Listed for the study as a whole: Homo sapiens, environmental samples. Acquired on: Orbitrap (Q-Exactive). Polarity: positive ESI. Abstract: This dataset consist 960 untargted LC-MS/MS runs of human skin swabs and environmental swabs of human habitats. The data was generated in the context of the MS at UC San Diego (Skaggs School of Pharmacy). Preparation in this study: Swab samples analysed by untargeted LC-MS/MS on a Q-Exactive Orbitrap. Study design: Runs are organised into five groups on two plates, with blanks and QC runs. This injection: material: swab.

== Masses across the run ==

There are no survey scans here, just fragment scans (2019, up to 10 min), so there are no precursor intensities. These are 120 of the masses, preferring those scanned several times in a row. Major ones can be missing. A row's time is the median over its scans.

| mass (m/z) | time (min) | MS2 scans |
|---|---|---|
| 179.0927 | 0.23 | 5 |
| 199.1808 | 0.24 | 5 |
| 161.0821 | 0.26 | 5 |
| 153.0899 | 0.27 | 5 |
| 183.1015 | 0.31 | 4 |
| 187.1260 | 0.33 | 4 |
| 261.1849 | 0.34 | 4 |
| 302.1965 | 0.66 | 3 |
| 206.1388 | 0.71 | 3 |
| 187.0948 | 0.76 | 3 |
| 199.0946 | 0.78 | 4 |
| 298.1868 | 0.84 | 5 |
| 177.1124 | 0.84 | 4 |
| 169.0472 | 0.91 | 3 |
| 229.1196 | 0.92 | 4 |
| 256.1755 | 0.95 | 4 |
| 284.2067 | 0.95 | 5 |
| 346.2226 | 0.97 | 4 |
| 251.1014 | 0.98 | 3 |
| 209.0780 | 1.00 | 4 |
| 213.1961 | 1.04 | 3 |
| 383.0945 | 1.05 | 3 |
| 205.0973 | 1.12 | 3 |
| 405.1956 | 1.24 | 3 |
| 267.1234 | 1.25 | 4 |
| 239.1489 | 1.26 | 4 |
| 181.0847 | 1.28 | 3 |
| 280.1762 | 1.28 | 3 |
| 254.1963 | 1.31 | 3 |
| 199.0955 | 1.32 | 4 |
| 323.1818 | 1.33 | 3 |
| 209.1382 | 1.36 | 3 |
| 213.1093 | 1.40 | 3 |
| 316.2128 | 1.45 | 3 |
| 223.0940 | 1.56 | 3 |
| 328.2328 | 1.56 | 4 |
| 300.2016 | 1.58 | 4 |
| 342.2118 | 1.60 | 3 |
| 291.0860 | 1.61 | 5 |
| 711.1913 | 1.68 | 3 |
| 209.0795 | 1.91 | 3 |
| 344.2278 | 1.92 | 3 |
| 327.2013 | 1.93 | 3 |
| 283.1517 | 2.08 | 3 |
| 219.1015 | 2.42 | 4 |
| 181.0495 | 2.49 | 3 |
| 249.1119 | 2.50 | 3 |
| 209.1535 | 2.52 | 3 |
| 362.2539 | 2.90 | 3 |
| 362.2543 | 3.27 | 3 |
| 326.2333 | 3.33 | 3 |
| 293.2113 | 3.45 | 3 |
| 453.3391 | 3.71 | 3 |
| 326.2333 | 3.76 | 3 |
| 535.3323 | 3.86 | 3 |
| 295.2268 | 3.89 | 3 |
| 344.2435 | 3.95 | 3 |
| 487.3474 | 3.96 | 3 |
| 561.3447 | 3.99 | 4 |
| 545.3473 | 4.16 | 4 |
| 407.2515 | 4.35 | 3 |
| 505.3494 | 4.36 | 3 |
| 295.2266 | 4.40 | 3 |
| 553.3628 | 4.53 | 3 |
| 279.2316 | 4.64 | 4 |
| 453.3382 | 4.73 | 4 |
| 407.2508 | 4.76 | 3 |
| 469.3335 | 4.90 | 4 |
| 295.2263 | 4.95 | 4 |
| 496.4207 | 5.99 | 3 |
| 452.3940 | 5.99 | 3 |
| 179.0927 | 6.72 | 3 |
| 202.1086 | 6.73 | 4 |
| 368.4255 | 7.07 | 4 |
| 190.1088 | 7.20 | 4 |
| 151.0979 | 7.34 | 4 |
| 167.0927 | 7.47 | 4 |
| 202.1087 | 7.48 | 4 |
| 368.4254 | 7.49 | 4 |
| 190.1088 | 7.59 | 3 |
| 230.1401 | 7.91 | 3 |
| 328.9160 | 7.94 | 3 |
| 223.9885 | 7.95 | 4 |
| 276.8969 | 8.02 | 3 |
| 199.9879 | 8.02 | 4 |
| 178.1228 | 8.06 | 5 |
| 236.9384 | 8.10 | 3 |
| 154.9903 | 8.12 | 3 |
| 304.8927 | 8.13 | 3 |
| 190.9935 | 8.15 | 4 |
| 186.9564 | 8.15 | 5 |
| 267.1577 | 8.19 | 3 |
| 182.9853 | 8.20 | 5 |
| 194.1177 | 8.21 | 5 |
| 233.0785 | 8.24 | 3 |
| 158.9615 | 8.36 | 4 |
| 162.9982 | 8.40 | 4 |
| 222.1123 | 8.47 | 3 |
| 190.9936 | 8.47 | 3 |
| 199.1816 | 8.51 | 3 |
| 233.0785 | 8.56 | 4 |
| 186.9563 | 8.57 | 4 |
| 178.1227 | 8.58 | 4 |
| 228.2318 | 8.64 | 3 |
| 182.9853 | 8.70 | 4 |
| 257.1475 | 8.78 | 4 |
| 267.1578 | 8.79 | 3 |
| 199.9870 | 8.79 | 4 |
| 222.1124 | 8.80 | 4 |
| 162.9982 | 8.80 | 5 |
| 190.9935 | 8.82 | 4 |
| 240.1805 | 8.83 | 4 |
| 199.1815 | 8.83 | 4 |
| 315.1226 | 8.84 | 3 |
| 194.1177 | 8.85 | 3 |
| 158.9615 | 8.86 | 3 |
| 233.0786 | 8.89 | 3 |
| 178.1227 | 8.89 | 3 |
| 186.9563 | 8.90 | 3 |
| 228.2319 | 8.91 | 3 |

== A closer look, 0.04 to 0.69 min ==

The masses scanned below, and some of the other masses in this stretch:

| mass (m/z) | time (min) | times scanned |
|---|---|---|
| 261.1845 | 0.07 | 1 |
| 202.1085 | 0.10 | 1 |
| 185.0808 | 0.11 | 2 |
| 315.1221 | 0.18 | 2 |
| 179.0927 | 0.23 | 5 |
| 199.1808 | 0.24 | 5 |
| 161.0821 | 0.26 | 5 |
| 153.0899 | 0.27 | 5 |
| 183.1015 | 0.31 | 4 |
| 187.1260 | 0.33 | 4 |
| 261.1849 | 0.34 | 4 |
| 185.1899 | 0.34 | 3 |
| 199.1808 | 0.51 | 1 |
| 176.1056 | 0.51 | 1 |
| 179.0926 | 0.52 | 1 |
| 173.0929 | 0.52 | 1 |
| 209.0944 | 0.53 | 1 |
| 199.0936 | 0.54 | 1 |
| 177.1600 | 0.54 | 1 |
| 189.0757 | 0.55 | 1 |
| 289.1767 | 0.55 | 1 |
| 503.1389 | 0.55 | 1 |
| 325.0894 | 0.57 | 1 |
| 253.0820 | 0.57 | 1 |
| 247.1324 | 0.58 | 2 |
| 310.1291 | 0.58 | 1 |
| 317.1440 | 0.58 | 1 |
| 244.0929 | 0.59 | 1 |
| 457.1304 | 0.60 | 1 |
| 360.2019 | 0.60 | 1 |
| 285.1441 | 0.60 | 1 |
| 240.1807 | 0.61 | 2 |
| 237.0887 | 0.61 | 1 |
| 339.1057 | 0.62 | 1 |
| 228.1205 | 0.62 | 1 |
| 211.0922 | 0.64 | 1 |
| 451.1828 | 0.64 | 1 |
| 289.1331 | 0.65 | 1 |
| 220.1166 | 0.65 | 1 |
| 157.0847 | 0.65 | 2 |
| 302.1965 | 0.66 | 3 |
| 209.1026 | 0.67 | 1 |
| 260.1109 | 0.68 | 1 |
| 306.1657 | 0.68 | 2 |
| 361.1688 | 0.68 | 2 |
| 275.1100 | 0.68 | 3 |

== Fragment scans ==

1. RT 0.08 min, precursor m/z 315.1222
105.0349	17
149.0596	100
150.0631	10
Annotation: [M+H]+ of C18H18O5; probably Diethylene glycol dibenzoate, O=C(OCCOCCOC(=O)c1ccccc1)c1ccccc1 or a near isomer. Confidence 0.89.
Chance of each structure for C18H18O5 [M+H]+:
Diethylene glycol dibenzoate, O=C(OCCOCCOC(=O)c1ccccc1)c1ccccc1 (42%)
something else (58%)
Annotated peaks:
m/z 149.0596 C9H9O2+ (C9H10O3 lost)

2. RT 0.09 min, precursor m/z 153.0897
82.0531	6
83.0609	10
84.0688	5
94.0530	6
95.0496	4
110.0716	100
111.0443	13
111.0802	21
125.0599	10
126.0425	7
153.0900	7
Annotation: C9H13O2+; most likely C9H12O2 as [M+H]+. No structure assigned.

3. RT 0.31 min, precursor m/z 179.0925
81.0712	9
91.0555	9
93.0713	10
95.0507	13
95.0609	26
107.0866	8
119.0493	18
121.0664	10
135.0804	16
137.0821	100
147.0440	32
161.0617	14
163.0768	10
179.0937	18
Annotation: Best ion formula, uncertain: C8H11N4O+. This scan alone may not settle the call. Confidence 0.78.
Annotated peaks:
m/z 179.0937 precursor
m/z 137.0821 C6H9N4+ (C2H2O lost)
m/z 95.0609 C5H7N2+ (C3H4N2O lost)

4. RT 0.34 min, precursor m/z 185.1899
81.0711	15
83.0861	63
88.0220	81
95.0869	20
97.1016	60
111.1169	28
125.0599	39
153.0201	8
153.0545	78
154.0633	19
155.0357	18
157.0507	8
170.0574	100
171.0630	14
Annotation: C12H25O+; most likely C12H24O as [M+H]+. No structure assigned. Much of the strong signal is not assigned to this ion.

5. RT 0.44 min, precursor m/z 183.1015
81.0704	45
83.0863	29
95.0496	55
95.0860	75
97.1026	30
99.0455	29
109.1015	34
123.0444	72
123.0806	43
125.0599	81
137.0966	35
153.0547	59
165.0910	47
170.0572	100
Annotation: C10H15O3+; most likely C10H14O3 as [M+H]+. No structure assigned. Confidence 0.85.
Annotated peaks:
m/z 165.0910 C10H13O2+ (H2O lost)
m/z 153.0547 C8H9O3+ (C2H6 lost)
m/z 137.0966 C9H13O+ (CH2O2 lost)
m/z 125.0599 C7H9O2+ (C3H6O lost)
m/z 123.0806 C8H11O+ (C2H4O2 lost)
m/z 123.0444 C7H7O2+ (C3H8O lost)
m/z 109.1015 C8H13+ (C2H2O3 lost)
m/z 95.0860 C7H11+ (C3H4O3 lost)
m/z 95.0496 C6H7O+ (C4H8O2 lost)
m/z 83.0863 C6H11+ (C4H4O3 lost)
m/z 81.0704 C6H9+ (C4H6O3 lost)

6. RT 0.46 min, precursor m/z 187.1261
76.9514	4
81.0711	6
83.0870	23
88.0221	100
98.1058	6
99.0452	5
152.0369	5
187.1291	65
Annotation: Tentative formulas, best first: C9H19N2S+, score 0.26. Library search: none.

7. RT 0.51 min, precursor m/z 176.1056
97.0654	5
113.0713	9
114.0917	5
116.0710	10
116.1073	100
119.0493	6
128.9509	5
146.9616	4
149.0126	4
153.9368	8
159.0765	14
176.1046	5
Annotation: No confident formula. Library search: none.

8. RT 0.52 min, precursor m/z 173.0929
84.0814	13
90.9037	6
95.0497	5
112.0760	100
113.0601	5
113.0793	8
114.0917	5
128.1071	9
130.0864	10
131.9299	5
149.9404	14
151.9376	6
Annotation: C7H13N2O3+; most likely C7H12N2O3 as [M+H]+. No structure assigned. Confidence 0.87.
Annotated peaks:
m/z 130.0864 C6H12NO2+ (HNCO lost)
m/z 114.0917 C6H12NO+ (CHNO2 lost)
m/z 113.0601 C6H9O2+ (CH4N2O lost)
m/z 112.0760 C6H10NO+ (CH3NO2 lost)
m/z 95.0497 C6H7O+ (CH6N2O2 lost)
m/z 84.0814 C5H10N+ (C2H3NO3 lost)

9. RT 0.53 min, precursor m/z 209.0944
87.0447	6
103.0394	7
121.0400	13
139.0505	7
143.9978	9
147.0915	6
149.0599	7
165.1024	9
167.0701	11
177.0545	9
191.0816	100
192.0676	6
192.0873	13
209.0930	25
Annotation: C10H13N2O3+; most likely C10H12N2O3 as [M+H]+. No structure assigned. Confidence 0.77.
Annotated peaks:
m/z 209.0930 precursor
m/z 191.0816 C10H11N2O2+ (H2O lost)
m/z 167.0701 C9H11O3+ (CH2N2 lost)
m/z 165.1024 C9H13N2O+ (CO2 lost)
m/z 149.0599 C9H9O2+ (CH4N2O lost)
m/z 147.0915 C9H11N2+ (CH2O3 lost)
m/z 139.0505 C6H7N2O2+ (C4H6O lost)
m/z 121.0400 C6H5N2O+ (C4H8O2 lost)
m/z 103.0394 C4H7O3+ (C6H6N2 lost)
m/z 87.0447 C4H7O2+ (C6H6N2O lost)

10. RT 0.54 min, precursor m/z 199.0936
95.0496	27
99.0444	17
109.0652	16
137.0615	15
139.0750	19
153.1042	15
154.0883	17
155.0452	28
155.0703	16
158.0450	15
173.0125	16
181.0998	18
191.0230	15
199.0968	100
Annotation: Best ion formula, uncertain: C10H15O4+.

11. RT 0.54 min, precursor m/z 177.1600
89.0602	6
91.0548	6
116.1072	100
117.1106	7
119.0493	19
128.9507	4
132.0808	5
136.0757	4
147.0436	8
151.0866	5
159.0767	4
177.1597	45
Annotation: Fragments with one fitting formula: 116.1072 C6H14NO+, 89.0602 C4H9O2+. Tentative formulas, best first: C8H21N2O2+, score 0.16. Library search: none.

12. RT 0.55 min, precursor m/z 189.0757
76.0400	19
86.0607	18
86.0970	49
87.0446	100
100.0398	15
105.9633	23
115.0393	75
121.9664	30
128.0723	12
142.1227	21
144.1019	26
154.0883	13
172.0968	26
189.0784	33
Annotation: Fragments with one fitting formula: 115.0393 C5H7O3+, 87.0446 C4H7O2+, 86.0607 C4H8NO+. No confident formula. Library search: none.

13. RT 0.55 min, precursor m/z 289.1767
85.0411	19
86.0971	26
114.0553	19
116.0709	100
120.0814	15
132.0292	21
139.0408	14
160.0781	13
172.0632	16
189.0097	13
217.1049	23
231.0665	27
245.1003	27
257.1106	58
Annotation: Precursor loses C8H13NO5 to 86.0971. Fragments with one fitting formula: 116.0709 C5H10NO2+, 114.0553 C5H8NO2+, 86.0971 C5H12N+. No confident formula. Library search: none.

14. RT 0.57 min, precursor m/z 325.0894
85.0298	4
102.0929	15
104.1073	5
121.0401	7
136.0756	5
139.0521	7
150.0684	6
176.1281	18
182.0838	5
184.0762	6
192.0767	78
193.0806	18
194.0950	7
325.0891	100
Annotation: Best ion formula, uncertain: C13H18NaO8+. This scan alone may not settle the call. Confidence 0.84.

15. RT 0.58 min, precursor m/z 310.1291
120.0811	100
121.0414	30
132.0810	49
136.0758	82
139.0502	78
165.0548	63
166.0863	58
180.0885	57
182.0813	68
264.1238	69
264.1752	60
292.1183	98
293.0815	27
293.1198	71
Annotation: Precursor loses H2O to 292.1183, CH2O2 to 264.1238. Tentative formulas, best first: C15H20NO6+, score 0.81. The first would be C15H19NO6 as [M+H]+. Assuming C15H20NO6+: assigned product ions: 292.1183 C15H18NO5+, 264.1238 C14H18NO4+, 182.0813 C9H12NO3+, 166.0863 C9H12NO2+, 165.0548 C9H9O3+, 136.0758 C8H10NO+, 132.0810 C9H10N+, 120.0811 C8H10N+. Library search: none.

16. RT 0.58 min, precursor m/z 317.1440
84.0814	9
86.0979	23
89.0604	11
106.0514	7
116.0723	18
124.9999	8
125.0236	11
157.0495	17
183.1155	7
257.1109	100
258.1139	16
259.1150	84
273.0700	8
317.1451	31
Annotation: Fragments with one fitting formula: 89.0604 C4H9O2+, 84.0814 C5H10N+. No confident formula. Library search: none.

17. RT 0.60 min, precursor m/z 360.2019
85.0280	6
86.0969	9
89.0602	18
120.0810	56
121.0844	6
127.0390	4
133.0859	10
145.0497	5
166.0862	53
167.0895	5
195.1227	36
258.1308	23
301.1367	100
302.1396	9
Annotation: Best ion formula, uncertain: C17H30NO7+. This scan alone may not settle the call. Confidence 0.82.
Annotated peaks:
m/z 195.1227 C8H19O5+ (C9H11NO2 lost)
m/z 166.0862 C9H12NO2+ (C8H18O5 lost)
m/z 145.0497 C6H9O4+
m/z 127.0390 C6H7O3+
m/z 89.0602 C4H9O2+
m/z 85.0280 C4H5O2+

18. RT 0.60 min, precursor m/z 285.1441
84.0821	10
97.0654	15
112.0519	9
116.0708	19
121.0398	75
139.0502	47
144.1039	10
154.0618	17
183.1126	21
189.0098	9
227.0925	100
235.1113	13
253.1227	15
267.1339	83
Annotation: Precursor loses H2O to 267.1339. Tentative formulas, best first: C13H21N2O5+, score 0.95. The first would be C13H20N2O5 as [M+H]+. Assuming C13H21N2O5+: assigned product ions: 267.1339 C13H19N2O4+, 227.0925 C11H15O5+, 183.1126 C9H15N2O2+, 139.0502 C6H7N2O2+, 121.0398 C6H5N2O+, 116.0708 C5H10NO2+, 97.0654 C6H9O+. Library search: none.

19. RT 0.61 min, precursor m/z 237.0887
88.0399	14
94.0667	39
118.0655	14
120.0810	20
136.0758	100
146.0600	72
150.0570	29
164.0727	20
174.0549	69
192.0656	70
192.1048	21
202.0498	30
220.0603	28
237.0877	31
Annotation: Probably not a sample metabolite as such: calcium adduct ion, CaC7H19NO5+. Confidence 0.56.

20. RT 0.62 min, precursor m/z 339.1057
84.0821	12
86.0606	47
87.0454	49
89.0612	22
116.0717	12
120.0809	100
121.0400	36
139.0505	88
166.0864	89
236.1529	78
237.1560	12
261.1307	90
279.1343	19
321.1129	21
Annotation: Fragments with one fitting formula: 139.0505 C6H7N2O2+, 120.0809 C8H10N+, 86.0606 C4H8NO+. No confident formula. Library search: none.

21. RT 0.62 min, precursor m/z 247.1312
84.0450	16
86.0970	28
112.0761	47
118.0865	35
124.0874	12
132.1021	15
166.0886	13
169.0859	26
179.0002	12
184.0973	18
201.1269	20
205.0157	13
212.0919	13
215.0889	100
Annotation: Precursor loses CH2O2 to 201.1269. Fragments with one fitting formula: 124.0874 C6H10N3+, 112.0761 C6H10NO+, 86.0970 C5H12N+, 84.0450 C4H6NO+. No confident formula. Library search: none.

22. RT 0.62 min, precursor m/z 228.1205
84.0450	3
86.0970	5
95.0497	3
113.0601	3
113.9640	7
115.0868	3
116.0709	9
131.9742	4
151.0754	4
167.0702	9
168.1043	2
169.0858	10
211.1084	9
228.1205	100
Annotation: Best ion formula, uncertain: C9H19NNaO4+. This ion alone may not settle the call.

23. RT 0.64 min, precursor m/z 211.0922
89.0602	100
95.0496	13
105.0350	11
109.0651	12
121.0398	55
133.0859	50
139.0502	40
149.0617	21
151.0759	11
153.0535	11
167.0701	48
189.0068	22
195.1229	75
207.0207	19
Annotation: Fragments with one fitting formula: 109.0651 C7H9O+, 95.0496 C6H7O+. No confident formula. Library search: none.

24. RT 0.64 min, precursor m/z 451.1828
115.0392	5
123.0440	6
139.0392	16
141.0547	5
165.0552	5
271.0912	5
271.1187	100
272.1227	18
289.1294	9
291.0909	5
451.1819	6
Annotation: Fragments with one fitting formula: 141.0547 C7H9O3+, 139.0392 C7H7O3+, 123.0440 C7H7O2+. No confident formula. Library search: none.

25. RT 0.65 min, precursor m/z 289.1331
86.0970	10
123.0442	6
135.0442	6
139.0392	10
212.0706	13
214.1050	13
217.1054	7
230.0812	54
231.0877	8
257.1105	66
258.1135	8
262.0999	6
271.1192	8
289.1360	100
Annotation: Fragments with one fitting formula: 139.0392 C7H7O3+, 123.0442 C7H7O2+, 86.0970 C5H12N+. No confident formula. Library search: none.

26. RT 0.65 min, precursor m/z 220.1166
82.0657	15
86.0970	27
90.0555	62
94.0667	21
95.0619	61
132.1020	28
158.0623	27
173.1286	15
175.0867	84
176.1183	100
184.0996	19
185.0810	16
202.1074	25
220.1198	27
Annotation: Best ion formula, uncertain: C9H18NO5+. Much of the strong signal is not assigned to this ion.

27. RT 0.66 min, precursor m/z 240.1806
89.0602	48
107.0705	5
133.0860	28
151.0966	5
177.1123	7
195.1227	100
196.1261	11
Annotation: [M+NH4]+ of C10H22O5, probably 3,6,9,12-Tetraoxatetradecan-1-ol, CCOCCOCCOCCOCCO. Confidence 0.73.
Chance of each structure for C10H22O5 [M+NH4]+:
3,6,9,12-Tetraoxatetradecan-1-ol, CCOCCOCCOCCOCCO (73%)
something else (27%)
Annotated peaks:
m/z 195.1227 C8H19O5+ (C2H7N lost)
m/z 177.1123 C8H17O4+
m/z 151.0966 C6H15O4+ (*OCCOCCOCCO)
m/z 107.0705 C4H11O3+ (*OCCOCCO)
m/z 89.0602 C4H9O2+

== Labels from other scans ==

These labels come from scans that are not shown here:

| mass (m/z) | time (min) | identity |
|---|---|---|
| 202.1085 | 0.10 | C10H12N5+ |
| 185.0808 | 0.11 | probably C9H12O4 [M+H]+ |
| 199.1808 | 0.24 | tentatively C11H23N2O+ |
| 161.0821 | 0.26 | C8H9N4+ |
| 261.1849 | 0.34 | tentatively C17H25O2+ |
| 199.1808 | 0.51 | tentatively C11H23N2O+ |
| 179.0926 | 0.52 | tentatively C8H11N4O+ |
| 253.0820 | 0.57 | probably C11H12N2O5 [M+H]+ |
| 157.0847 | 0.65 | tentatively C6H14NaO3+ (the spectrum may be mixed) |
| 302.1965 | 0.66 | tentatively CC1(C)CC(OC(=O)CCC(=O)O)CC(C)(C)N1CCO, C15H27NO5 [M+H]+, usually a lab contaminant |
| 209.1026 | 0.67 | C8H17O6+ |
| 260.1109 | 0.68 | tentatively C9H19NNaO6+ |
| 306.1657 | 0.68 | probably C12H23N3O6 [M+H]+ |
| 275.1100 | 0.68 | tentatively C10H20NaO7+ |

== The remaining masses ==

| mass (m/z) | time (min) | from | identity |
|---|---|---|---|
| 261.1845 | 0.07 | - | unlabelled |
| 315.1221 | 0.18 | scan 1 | likely Diethylene glycol dibenzoate or an isomer, C18H18O5 [M+H]+, usually a lab contaminant |
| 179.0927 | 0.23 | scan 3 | tentatively C8H11N4O+ |
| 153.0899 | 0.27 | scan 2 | probably C9H12O2 [M+H]+ |
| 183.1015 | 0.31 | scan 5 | probably C10H14O3 [M+H]+ |
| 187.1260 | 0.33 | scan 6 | unlabelled |
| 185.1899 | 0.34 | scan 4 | probably C12H24O [M+H]+ (the spectrum may be mixed) |
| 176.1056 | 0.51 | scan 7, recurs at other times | unlabelled (perhaps background, or a peak's tail) |
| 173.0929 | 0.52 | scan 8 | probably C7H12N2O3 [M+H]+ |
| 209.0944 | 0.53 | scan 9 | probably C10H12N2O3 [M+H]+ |
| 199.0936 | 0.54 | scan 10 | tentatively C10H15O4+ |
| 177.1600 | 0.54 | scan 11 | unlabelled |
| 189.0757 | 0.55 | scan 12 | unlabelled |
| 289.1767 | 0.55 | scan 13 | unlabelled |
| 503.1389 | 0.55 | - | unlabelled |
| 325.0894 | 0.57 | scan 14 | tentatively C13H18NaO8+ |
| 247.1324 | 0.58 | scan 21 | unlabelled |
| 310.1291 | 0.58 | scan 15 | unlabelled |
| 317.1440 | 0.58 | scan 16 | unlabelled |
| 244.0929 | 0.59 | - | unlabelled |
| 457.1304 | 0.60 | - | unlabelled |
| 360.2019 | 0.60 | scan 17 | tentatively C17H30NO7+ |
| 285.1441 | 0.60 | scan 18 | unlabelled |
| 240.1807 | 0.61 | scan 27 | likely 3,6,9,12-Tetraoxatetradecan-1-ol, C10H22O5 [M+NH4]+, usually a lab contaminant |
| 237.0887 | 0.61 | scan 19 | probably a calcium adduct ion |
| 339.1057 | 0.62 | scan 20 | unlabelled |
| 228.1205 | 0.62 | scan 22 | tentatively C9H19NNaO4+ |
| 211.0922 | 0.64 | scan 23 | unlabelled |
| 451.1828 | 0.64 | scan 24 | unlabelled |
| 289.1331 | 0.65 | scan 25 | unlabelled |
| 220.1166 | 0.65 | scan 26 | tentatively C9H18NO5+ (the spectrum may be mixed) |
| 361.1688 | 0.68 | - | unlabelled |